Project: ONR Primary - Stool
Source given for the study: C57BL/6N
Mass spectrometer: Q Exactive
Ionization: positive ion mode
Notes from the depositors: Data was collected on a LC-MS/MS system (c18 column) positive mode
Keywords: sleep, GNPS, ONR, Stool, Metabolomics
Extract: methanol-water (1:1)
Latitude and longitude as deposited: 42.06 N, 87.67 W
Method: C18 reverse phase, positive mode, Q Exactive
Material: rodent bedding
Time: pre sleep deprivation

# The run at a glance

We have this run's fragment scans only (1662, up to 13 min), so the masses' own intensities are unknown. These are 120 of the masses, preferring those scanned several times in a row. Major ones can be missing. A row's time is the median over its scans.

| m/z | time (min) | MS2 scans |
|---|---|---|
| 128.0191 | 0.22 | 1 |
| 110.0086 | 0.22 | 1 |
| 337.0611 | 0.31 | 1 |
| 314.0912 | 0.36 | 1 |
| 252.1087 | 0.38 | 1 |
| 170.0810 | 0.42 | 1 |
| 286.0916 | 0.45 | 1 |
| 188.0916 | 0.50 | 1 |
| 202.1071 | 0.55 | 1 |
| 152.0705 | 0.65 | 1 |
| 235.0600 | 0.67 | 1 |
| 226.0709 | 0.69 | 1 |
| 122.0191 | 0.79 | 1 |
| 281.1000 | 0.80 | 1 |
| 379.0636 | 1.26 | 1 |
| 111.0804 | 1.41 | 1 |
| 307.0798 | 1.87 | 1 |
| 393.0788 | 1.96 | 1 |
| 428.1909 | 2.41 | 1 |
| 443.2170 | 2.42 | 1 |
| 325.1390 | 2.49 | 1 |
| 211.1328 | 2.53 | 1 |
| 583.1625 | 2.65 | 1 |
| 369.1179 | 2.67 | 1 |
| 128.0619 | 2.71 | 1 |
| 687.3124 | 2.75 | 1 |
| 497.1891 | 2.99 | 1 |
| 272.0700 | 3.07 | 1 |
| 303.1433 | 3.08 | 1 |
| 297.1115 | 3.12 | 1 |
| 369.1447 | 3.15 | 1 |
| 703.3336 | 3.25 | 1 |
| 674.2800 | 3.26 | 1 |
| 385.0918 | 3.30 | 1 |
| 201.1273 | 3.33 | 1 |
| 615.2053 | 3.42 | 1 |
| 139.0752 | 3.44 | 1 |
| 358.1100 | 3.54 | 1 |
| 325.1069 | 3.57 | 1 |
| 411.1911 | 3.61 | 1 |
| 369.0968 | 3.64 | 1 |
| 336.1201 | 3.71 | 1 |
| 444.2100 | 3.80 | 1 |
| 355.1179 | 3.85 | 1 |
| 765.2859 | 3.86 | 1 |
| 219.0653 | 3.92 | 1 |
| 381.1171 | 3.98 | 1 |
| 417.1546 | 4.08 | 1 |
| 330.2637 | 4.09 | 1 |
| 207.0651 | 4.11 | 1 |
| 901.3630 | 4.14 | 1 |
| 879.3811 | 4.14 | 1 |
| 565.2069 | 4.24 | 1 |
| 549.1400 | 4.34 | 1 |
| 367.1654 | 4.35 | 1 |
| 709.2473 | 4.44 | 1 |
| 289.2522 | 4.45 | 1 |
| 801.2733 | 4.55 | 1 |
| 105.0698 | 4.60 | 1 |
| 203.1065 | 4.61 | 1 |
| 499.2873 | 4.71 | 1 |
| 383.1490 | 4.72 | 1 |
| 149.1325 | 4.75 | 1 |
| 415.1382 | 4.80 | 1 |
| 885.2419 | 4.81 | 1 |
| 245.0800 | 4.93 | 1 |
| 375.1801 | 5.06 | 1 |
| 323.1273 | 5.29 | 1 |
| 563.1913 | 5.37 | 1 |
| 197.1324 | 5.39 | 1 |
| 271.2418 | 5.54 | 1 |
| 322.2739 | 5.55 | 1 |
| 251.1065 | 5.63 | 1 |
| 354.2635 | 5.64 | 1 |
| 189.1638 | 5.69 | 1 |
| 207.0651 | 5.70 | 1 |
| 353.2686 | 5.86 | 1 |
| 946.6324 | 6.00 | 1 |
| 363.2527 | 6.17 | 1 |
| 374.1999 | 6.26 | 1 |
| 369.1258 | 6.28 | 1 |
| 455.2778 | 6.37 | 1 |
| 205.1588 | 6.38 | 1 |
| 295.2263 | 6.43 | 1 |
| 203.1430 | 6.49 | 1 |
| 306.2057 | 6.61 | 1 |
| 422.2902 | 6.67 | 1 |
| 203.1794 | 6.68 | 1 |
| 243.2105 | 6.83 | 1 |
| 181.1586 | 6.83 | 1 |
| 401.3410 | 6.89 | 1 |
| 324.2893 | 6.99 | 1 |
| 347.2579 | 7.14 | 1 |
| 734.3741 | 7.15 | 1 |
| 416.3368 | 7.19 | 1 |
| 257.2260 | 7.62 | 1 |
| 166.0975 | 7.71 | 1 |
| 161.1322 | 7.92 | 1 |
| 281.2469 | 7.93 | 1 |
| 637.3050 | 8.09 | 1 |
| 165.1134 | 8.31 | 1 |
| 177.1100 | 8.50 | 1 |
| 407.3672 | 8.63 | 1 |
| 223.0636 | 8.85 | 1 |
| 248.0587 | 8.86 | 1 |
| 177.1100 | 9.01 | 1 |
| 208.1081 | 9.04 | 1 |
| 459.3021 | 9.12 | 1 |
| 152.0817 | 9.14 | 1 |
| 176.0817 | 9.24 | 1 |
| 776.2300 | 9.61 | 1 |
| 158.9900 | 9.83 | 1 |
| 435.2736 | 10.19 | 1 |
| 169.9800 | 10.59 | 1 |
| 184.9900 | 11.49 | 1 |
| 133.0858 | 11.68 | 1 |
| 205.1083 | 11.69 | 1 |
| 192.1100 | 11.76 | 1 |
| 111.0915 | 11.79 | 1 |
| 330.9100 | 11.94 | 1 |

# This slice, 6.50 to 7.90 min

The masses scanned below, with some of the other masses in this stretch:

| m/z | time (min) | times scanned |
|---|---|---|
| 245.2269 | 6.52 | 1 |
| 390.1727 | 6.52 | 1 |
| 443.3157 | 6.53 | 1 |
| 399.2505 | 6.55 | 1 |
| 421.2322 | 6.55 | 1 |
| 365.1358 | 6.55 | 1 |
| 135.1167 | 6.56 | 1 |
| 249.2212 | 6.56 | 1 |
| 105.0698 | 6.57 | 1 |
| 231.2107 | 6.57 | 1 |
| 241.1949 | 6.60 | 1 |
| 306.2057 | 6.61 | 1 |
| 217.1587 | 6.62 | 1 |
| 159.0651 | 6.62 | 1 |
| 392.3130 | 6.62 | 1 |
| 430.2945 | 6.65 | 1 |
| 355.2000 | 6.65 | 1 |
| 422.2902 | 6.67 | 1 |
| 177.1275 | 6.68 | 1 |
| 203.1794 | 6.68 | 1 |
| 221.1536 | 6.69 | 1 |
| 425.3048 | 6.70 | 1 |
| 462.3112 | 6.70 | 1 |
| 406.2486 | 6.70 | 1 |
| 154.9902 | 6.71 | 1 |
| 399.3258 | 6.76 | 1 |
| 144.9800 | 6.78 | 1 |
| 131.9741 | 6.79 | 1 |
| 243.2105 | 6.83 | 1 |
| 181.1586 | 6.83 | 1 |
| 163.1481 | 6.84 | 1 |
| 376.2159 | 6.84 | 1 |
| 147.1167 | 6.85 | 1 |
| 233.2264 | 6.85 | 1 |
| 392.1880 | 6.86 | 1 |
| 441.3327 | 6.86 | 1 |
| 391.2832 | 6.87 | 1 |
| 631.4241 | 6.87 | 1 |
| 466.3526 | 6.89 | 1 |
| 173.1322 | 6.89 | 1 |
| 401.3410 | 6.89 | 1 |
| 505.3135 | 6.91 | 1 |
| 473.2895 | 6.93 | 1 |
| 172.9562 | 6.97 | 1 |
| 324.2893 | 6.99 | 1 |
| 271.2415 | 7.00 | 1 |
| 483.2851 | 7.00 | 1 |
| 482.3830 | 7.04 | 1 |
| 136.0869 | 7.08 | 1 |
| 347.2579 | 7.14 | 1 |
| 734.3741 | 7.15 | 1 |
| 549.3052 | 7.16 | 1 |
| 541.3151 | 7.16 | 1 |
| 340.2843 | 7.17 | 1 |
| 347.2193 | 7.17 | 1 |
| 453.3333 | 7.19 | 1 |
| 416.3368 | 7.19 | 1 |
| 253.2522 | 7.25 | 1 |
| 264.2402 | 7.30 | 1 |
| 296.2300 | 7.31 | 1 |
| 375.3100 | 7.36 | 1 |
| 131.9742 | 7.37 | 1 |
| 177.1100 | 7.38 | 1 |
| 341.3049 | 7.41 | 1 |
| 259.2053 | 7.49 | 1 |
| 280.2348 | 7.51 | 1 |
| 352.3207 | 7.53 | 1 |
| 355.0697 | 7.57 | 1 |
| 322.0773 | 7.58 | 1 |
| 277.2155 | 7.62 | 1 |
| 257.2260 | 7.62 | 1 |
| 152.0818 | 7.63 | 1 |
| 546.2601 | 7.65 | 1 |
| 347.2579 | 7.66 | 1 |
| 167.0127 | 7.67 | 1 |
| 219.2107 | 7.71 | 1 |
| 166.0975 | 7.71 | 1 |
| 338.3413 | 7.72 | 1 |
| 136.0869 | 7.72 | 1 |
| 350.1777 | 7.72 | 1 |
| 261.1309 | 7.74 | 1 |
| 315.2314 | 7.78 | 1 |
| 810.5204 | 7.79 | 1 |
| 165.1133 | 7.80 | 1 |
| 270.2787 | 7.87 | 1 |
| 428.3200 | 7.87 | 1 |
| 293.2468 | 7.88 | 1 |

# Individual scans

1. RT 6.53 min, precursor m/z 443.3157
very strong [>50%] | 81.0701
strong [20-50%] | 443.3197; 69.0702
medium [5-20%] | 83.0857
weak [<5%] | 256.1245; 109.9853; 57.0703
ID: C28H43O4+; most likely C28H42O4 as [M+H]+. No structure assigned. Estimated probability 0.85.
Assigned peaks: 69.0702 C5H9+; 81.0701 C6H9+; 83.0857 C6H11+; 443.3197 precursor

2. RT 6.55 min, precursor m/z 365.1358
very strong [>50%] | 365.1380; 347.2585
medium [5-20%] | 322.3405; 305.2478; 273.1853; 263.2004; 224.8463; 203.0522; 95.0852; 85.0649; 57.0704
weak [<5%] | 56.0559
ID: Ion formula probably C20H22NaO5+. This scan alone may not settle the call.

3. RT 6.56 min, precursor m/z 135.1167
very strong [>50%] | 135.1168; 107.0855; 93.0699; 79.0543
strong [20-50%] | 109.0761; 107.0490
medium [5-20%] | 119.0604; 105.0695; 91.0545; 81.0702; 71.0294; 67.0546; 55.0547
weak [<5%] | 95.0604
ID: The ion is C10H15+. Estimated probability 0.99.
Assigned peaks: 55.0547 C4H7+ (loss of C6H8); 67.0546 C5H7+ (loss of C5H8); 79.0543 C6H7+ (loss of C4H8); 81.0702 C6H9+ (loss of C4H6); 91.0545 C7H7+ (loss of C3H8); 93.0699 C7H9+ (loss of C3H6); 105.0695 C8H9+ (loss of C2H6); 107.0855 C8H11+ (loss of C2H4); 135.1168 precursor

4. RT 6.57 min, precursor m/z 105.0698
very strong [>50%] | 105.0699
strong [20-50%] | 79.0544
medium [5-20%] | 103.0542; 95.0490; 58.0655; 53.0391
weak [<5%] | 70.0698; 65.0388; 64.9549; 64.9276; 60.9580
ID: The ion is C8H9+.

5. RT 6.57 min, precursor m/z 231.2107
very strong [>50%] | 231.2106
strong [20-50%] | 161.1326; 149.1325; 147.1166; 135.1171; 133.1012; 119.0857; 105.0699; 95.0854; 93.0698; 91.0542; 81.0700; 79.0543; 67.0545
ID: The ion is C17H27+. Estimated probability 1.00.
Assigned peaks: 67.0545 C5H7+; 79.0543 C6H7+; 81.0700 C6H9+; 91.0542 C7H7+; 93.0698 C7H9+; 95.0854 C7H11+; 105.0699 C8H9+; 119.0857 C9H11+; 133.1012 C10H13+ (loss of C7H14); 135.1171 C10H15+ (loss of C7H12); 147.1166 C11H15+ (loss of C6H12); 149.1325 C11H17+ (loss of C6H10); 161.1326 C12H17+ (loss of C5H10); 231.2106 precursor

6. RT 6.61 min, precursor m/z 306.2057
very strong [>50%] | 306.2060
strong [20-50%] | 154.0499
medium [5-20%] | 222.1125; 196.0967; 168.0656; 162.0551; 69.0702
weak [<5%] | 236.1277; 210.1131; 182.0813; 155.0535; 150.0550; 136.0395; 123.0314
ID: Level 3: related to the [M+H]+ ion of 2-hydroxy-6,6a,8,10-tetramethyl-6,7,8,9,10,10a-hexahydroisochromeno[4,3-c]pyridin-1-one, CC1CC(C)C2c3c(ccn(O)c3=O)OC(C)C2(C)C1, with +C2H4 (+28.0313 Da). (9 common, 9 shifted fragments) Ion C18H28NO3+, neutral C18H27NO3. The link is tentative.
Assigned peaks: 136.0395 C7H6NO2+; 150.0550 C8H8NO2+; 154.0499 C7H8NO3+; 162.0551 C9H8NO2+; 168.0656 C8H10NO3+; 182.0813 C9H12NO3+; 196.0967 C10H14NO3+; 210.1131 C11H16NO3+ (loss of C7H12); 222.1125 C12H16NO3+ (loss of C6H12); 236.1277 C13H18NO3+ (loss of C5H10); 306.2060 precursor

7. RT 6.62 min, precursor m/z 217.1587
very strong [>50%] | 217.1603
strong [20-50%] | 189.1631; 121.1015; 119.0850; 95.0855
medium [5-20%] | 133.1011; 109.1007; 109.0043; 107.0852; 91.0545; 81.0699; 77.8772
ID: The ion is C15H21O+. Estimated probability 0.99.
Assigned peaks: 81.0699 C6H9+; 91.0545 C7H7+; 95.0855 C7H11+; 107.0852 C8H11+; 109.1007 C8H13+; 119.0850 C9H11+ (loss of C6H10O); 121.1015 C9H13+ (loss of C6H8O); 133.1011 C10H13+ (loss of C5H8O); 189.1631 C14H21+ (loss of CO); 217.1603 precursor

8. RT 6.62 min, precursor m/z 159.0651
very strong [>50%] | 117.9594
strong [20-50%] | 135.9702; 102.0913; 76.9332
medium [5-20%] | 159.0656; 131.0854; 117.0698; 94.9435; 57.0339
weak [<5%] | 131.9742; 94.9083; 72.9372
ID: Reads as inorganic or metal-containing ion. This scan alone may not settle the call. Estimated probability 0.78.

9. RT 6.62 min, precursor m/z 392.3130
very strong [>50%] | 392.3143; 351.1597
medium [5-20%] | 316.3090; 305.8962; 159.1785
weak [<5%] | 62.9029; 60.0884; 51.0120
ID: Ion formula probably C22H43NNaO3+. This scan alone may not settle the call.

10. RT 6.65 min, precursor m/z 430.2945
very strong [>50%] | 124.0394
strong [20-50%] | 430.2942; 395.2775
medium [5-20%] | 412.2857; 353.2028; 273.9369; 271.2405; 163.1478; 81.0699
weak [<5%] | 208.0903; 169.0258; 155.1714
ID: The ion is C26H40NO4+. Estimated probability 0.90.
Assigned peaks: 81.0699 C6H9+; 124.0394 C6H6NO2+; 163.1478 C12H19+; 412.2857 C26H38NO3+ (loss of H2O); 430.2942 precursor

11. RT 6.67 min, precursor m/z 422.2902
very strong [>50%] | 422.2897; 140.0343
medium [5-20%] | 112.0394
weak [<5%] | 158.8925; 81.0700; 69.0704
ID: C24H40NO5+; most likely C24H39NO5 as [M+H]+. No structure assigned. Estimated probability 0.86.
Assigned peaks: 69.0704 C5H9+; 81.0700 C6H9+; 112.0394 C5H6NO2+; 140.0343 C6H6NO3+; 422.2897 precursor

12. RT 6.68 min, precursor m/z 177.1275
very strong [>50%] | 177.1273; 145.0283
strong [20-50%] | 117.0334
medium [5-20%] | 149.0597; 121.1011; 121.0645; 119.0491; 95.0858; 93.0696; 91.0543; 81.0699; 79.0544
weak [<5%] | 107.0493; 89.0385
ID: The ion is C12H17O+.

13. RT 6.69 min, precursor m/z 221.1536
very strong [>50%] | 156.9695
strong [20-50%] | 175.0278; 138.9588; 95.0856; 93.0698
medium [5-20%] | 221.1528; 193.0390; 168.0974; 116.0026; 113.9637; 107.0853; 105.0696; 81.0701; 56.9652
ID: Ion formula probably C14H21O2+. Much of the strong signal is not assigned to this ion.

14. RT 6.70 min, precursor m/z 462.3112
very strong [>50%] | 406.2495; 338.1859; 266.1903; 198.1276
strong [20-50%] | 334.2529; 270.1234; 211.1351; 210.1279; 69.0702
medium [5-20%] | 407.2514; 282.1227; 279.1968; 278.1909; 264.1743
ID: Level 2: echinulin | C29H39N3O2 | [M+H]+ | C=CC(C)(C)c1[nH]c2c(CC=C(C)C)cc(CC=C(C)C)cc2c1CC1NC(=O)C(C)NC1=O Stereochemistry is not determined. Belongs to Carboxylic acids and derivatives.
Assigned peaks: 198.1276 C14H16N+; 210.1279 C15H16N+; 211.1351 C15H17N+•; 264.1743 C19H22N+; 266.1903 C19H24N+; 270.1234 C15H16N3O2+; 278.1909 C20H24N+; 282.1227 C16H16N3O2+; 334.2529 C24H32N+; 338.1859 C20H24N3O2+; 406.2495 C25H32N3O2+ (loss of C4H8)

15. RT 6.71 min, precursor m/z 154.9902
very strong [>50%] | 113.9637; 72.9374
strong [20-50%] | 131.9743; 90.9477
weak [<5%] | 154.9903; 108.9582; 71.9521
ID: Reads as inorganic or metal-containing ion. Estimated probability 0.80.

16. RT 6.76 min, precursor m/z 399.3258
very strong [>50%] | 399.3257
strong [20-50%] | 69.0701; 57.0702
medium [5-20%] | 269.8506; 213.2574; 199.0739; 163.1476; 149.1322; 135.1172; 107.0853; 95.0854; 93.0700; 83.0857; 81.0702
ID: Ion formula probably C27H43O2+. Estimated probability 0.70.
Chance of each structure: 0.12 CC(C)CCCC(C)C1CCC2C3CC(=O)C4CC(=O)C=CC4(C)C3CCC12C as [M+H]+; 0.09 Calcitriol, C=C1C(=CC=C2CCCC3(C)C2CCC3C(C)CCCC(C)(C)O)CC(O)CC1O as [M+H-H2O]+; 0.04 C=C1CCC(O)C(O)C1=CC=C1CCCC2(C)C1CCC2C(C)CCCC(C)(C)O as [M+H-H2O]+; 0.04 CC(C)C(C)C=CC(C)C1CCC2C3CCC4=C(O)C(=O)CC4(C)C3CCC12C as [M+H]+; 0.04 CC(C)C(C)C=CC(C)C1CCC2C(=CC=C3CC(O)CCC3=O)CCCC21C as [M+H]+; 0.67 other
Assigned peaks: 57.0702 C4H9+; 69.0701 C5H9+; 81.0702 C6H9+; 83.0857 C6H11+; 93.0700 C7H9+; 95.0854 C7H11+; 107.0853 C8H11+; 135.1172 C10H15+; 149.1322 C11H17+; 163.1476 C12H19+; 213.2574 C15H33+; 399.3257 precursor

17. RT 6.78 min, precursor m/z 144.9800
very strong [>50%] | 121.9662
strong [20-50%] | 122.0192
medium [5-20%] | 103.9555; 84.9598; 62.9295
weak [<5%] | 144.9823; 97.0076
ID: Reads as inorganic or metal-containing ion. Estimated probability 0.80.

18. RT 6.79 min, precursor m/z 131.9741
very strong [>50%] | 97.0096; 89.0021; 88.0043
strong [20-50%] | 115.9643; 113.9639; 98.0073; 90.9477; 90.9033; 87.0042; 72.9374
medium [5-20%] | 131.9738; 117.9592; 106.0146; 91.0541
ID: Probably not a sample metabolite as such: iron adduct ion, FeC2H6NO2+. This scan alone may not settle the call. Estimated probability 0.95.

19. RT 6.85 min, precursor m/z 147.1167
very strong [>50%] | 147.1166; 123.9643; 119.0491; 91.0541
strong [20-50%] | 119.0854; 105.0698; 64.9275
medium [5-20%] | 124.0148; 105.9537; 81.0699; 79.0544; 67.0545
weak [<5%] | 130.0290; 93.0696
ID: Ion formula probably C11H15+.

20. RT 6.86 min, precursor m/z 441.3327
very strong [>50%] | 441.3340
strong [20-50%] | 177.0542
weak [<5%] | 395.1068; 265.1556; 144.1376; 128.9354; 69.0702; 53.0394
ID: Ion formula probably C27H46NaO3+. This scan alone may not settle the call.

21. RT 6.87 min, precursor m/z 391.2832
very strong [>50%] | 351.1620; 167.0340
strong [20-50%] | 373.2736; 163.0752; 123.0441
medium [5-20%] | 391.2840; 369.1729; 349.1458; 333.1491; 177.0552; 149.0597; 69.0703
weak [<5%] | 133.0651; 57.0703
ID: C24H39O4+; most likely C24H38O4 as [M+H]+. No structure assigned. Estimated probability 0.72.
Chance of each structure for C24H38O4 [M+H]+: 0.21 D8'-Merulinic acid A, CCCCCCCCC=CCCCCCCCc1cc(O)cc(O)c1C(=O)O; 0.79 other
Assigned peaks: 57.0703 C4H9+; 69.0703 C5H9+; 123.0441 C7H7O2+; 133.0651 C9H9O+; 149.0597 C9H9O2+; 163.0752 C10H11O2+; 167.0340 C8H7O4+; 177.0552 C10H9O3+; 373.2736 C24H37O3+ (loss of H2O); 391.2840 precursor

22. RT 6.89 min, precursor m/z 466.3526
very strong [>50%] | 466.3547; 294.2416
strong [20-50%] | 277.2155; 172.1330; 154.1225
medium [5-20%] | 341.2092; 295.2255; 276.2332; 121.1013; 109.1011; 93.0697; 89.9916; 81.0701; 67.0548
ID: The ion is C27H48NO5+. Estimated probability 0.94.
Assigned peaks: 67.0548 C5H7+; 81.0701 C6H9+; 93.0697 C7H9+; 109.1011 C8H13+; 121.1013 C9H13+; 154.1225 C9H16NO+; 172.1330 C9H18NO2+; 277.2155 C18H29O2+; 466.3547 precursor

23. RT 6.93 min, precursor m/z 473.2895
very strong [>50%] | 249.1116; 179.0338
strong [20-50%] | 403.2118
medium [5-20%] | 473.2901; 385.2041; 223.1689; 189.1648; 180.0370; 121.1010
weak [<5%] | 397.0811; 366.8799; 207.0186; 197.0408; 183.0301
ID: Ion formula probably C28H41O6+. Estimated probability 0.73.
Chance of each structure for C28H40O6 [M+H]+: 0.13 CCC(C)C(=O)C(C)C1=CC(=O)C2=C(OC3(C)CCC4OC(C)(C)C(O)CCC4(C)C3C2)C1=O; 0.10 Cochlioquinone b, CCC(C)C(=O)C(C)C1=CC(=O)C2=C(OC3(C)CCC4OC(C(C)(C)O)CCC4(C)C3C2)C1=O; 0.77 other
Assigned peaks: 121.1010 C9H13+; 179.0338 C9H7O4+; 223.1689 C14H23O2+; 249.1116 C14H17O4+; 403.2118 C23H31O6+ (loss of C5H10); 473.2901 precursor

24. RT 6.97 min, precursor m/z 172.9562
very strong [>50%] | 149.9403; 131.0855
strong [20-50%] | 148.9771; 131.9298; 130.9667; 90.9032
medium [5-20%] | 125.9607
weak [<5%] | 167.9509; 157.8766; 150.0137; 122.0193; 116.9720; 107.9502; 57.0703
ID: Reads as inorganic or metal-containing ion. Estimated probability 0.80.

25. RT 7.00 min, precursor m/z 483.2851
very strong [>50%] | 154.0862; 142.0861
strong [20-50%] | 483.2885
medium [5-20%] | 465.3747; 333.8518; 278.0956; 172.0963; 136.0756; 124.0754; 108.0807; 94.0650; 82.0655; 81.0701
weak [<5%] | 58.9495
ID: Formula candidates: C28H39N2O5+, score 0.67. Under C28H39N2O5+: fragment formulas: 172.0963 C8H14NO3+, 154.0862 C8H12NO2+, 142.0861 C7H12NO2+, 136.0756 C8H10NO+, 124.0754 C7H10NO+, 108.0807 C7H10N+, 94.0650 C6H8N+, 82.0655 C5H8N+, 81.0701 C6H9+.

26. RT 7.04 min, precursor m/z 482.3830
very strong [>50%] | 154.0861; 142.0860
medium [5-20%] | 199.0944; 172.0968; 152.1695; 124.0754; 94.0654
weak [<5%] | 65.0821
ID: Formula candidates: C28H52NO5+, score 0.88. Under C28H52NO5+: fragments: 172.0968 C8H14NO3+, 154.0861 C8H12NO2+, 142.0860 C7H12NO2+, 124.0754 C7H10NO+, 94.0654 C6H8N+.

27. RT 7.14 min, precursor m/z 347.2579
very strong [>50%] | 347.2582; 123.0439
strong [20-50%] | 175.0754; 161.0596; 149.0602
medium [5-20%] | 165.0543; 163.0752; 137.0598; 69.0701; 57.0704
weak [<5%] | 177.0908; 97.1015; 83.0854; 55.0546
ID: [M+H-H2O]+ of C22H36O4; a weak lead is 2,4-dihydroxy-6-pentadecylbenzoic acid, CCCCCCCCCCCCCCCc1cc(O)cc(O)c1C(=O)O or something close to it. Estimated probability 0.55.
Assigned peaks: 55.0546 C4H7+; 57.0704 C4H9+; 69.0701 C5H9+; 83.0854 C6H11+; 97.1015 C7H13+; 123.0439 C7H7O2+; 137.0598 C8H9O2+; 149.0602 C9H9O2+; 161.0596 C10H9O2+; 163.0752 C10H11O2+; 165.0543 C9H9O3+; 175.0754 C11H11O2+; 177.0908 C11H13O2+; 347.2582 precursor

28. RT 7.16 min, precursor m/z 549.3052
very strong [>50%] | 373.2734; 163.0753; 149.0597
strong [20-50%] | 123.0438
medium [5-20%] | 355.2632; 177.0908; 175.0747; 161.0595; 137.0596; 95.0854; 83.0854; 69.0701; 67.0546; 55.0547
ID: Ion formula probably C30H45O9+. Estimated probability 0.73.
Assigned peaks: 55.0547 C4H7+; 67.0546 C5H7+; 69.0701 C5H9+; 83.0854 C6H11+; 95.0854 C7H11+; 123.0438 C7H7O2+; 137.0596 C8H9O2+; 149.0597 C9H9O2+; 161.0595 C10H9O2+; 163.0753 C10H11O2+; 175.0747 C11H11O2+; 177.0908 C11H13O2+; 355.2632 C24H35O2+; 373.2734 C24H37O3+

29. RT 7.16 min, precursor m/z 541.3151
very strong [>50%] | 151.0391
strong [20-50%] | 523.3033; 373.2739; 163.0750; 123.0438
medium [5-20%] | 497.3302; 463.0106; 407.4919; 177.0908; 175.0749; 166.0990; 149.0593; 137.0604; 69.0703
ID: C32H45O7+; most likely C32H44O7 as [M+H]+. No structure assigned. Estimated probability 0.85.
Chance of each structure for C32H44O7 [M+H]+: 0.15 CCCCCCCCC=CCCCCCCCc1cc(O)cc(O)c1C(=O)Oc1cc(C)c(C(=O)O)c(O)c1 (in silico); 0.85 other
Assigned peaks: 69.0703 C5H9+; 123.0438 C7H7O2+; 137.0604 C8H9O2+; 149.0593 C9H9O2+; 151.0391 C8H7O3+; 163.0750 C10H11O2+; 175.0749 C11H11O2+; 177.0908 C11H13O2+; 373.2739 C24H37O3+

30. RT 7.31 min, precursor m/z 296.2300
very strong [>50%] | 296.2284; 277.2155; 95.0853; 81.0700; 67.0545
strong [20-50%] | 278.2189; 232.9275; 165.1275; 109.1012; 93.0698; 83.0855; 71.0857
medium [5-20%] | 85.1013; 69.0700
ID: The ion is C18H31O3+. The selected precursor is its M+1 isotope peak. Estimated probability 0.97.

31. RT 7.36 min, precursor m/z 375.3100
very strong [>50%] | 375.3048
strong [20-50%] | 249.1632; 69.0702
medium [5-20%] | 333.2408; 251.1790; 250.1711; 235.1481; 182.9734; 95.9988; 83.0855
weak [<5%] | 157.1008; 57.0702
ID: Low-mass fragments fit 157.1008 C12H13+, 83.0855 C6H11+, 69.0702 C5H9+, 57.0702 C4H9+.

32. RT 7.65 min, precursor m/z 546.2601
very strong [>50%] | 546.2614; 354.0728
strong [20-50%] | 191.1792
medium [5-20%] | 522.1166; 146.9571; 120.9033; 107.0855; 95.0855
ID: Formula candidates: C29H41NO7P+, score 0.15. Low-mass fragments fit 107.0855 C8H11+, 95.0855 C7H11+.

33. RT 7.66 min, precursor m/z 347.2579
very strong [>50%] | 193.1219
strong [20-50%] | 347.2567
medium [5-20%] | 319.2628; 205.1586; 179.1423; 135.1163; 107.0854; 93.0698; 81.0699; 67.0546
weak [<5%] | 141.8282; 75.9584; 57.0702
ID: The ion is C22H35O3+. Estimated probability 0.99.
Assigned peaks: 57.0702 C4H9+; 67.0546 C5H7+; 81.0699 C6H9+; 93.0698 C7H9+; 107.0854 C8H11+; 135.1163 C10H15+; 179.1423 C12H19O+; 193.1219 C12H17O2+; 205.1586 C14H21O+; 319.2628 C21H35O2+ (loss of CO); 347.2567 precursor

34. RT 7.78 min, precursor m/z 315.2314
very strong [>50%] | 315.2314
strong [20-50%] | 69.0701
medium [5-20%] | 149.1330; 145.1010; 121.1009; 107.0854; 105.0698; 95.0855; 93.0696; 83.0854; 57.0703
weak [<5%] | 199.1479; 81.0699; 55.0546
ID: The ion is C21H31O2+. Estimated probability 1.00.
Assigned peaks: 55.0546 C4H7+; 57.0703 C4H9+; 69.0701 C5H9+; 81.0699 C6H9+; 83.0854 C6H11+; 93.0696 C7H9+; 95.0855 C7H11+; 105.0698 C8H9+; 107.0854 C8H11+; 121.1009 C9H13+; 145.1010 C11H13+; 149.1330 C11H17+; 199.1479 C15H19+; 315.2314 precursor

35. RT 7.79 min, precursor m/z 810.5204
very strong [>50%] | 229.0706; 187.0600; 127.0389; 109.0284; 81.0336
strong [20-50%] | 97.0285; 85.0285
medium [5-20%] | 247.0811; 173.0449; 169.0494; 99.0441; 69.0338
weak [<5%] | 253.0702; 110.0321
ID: Low-mass fragments fit 169.0494 C8H9O4+, 127.0389 C6H7O3+, 109.0284 C6H5O2+, 99.0441 C5H7O2+, 97.0285 C5H5O2+, 85.0285 C4H5O2+, 81.0336 C5H5O+, 69.0338 C4H5O+.

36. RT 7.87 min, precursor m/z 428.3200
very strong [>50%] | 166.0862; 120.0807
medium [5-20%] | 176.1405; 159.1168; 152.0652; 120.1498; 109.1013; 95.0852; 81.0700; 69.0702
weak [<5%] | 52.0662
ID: Formula candidates: C24H46NO3S+, score 0.13. Low-mass fragments fit 159.1168 C12H15+, 120.0807 C8H10N+, 109.1013 C8H13+, 95.0852 C7H11+, 81.0700 C6H9+, 69.0702 C5H9+. Possible markers: 120.0807 (phenylalanine immonium).

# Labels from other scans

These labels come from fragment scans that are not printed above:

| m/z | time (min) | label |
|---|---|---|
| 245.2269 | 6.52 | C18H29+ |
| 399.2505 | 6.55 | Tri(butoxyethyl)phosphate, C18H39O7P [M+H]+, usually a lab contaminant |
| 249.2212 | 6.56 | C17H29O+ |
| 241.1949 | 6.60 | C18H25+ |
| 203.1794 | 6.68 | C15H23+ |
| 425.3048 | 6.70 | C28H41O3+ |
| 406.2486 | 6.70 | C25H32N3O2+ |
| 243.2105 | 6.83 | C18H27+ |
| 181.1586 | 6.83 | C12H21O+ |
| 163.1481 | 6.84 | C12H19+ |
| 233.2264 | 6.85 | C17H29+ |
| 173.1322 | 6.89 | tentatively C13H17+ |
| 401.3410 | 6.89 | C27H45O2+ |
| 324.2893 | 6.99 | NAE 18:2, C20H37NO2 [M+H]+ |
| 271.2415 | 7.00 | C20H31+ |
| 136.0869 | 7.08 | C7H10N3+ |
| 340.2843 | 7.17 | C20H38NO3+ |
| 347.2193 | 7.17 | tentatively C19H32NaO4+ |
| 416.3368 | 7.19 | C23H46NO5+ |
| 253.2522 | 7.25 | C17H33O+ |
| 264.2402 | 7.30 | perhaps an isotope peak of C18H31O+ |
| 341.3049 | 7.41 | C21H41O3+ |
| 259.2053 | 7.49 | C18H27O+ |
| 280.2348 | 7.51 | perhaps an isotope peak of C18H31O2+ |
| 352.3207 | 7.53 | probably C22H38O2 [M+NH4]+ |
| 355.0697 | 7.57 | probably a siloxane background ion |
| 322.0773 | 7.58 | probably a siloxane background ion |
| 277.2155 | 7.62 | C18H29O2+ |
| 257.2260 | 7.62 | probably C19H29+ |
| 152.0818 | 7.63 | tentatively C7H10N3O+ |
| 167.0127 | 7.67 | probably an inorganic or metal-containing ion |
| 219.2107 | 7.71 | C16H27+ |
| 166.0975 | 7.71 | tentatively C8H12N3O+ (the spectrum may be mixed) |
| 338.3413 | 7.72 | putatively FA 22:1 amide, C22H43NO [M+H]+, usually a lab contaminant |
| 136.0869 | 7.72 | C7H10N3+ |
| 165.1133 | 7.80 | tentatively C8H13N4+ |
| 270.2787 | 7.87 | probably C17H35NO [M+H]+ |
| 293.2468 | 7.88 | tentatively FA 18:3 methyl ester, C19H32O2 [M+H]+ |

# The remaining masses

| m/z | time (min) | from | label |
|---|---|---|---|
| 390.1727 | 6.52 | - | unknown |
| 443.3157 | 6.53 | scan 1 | probably C28H42O4 [M+H]+ |
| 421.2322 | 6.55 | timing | probably [M+Na]+ of the molecule that gives 399.2505 (Tri(butoxyethyl)phosphate), usually a lab contaminant |
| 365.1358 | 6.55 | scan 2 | tentatively C20H22NaO5+ |
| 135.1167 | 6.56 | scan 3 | C10H15+ |
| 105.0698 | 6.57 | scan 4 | probably C8H9+ |
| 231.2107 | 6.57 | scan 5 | C17H27+ |
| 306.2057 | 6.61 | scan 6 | probably C18H27NO3 [M+H]+ |
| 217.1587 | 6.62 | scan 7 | C15H21O+ |
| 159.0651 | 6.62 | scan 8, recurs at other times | probably an inorganic or metal-containing ion (perhaps background, or a peak's tail) |
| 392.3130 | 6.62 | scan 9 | tentatively C22H43NNaO3+ |
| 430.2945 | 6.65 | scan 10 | C26H40NO4+ |
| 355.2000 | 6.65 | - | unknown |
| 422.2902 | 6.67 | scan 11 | probably C24H39NO5 [M+H]+ |
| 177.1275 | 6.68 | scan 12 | probably C12H17O+ |
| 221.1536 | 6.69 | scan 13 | tentatively C14H21O2+ (the spectrum may be mixed) |
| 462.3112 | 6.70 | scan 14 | putatively echinulin, C29H39N3O2 [M+H]+ |
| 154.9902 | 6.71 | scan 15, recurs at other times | probably an inorganic or metal-containing ion (perhaps background, or a peak's tail) |
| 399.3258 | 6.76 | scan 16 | tentatively C27H43O2+ |
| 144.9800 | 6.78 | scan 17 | probably an inorganic or metal-containing ion |
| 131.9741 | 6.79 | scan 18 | probably an iron adduct ion |
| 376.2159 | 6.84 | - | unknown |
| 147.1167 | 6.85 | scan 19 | tentatively C11H15+ |
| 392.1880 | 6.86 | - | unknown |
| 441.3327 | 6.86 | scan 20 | tentatively C27H46NaO3+ |
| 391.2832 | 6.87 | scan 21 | probably C24H38O4 [M+H]+ |
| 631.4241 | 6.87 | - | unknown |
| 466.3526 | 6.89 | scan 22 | C27H48NO5+ |
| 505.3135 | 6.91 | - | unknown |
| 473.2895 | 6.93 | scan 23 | tentatively C28H41O6+ |
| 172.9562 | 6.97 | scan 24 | probably an inorganic or metal-containing ion |
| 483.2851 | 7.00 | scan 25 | unknown |
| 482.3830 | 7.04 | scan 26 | unknown |
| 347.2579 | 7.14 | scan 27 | tentatively 2,4-dihydroxy-6-pentadecylbenzoic acid or an isomer, C22H36O4 [M+H-H2O]+ |
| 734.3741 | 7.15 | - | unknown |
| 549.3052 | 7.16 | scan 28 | tentatively C30H45O9+ |
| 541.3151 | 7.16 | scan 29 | probably C32H44O7 [M+H]+ |
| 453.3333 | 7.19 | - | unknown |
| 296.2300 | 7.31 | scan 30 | perhaps an isotope peak of C18H31O3+ |
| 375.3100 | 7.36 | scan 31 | unknown |
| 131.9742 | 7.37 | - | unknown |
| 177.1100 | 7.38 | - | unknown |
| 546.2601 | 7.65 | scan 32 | unknown |
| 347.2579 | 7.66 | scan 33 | C22H35O3+ |
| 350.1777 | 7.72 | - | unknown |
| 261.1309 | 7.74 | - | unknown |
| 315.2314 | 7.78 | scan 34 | C21H31O2+ |
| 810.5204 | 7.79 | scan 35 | unknown |
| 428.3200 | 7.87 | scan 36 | unknown |

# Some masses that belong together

- At 6.55 min, 2 masses probably come from one molecule, Tri(butoxyethyl)phosphate (C18H39O7P), usually a lab contaminant: 399.2505 [M+H]+ and 421.2322 [M+Na]+.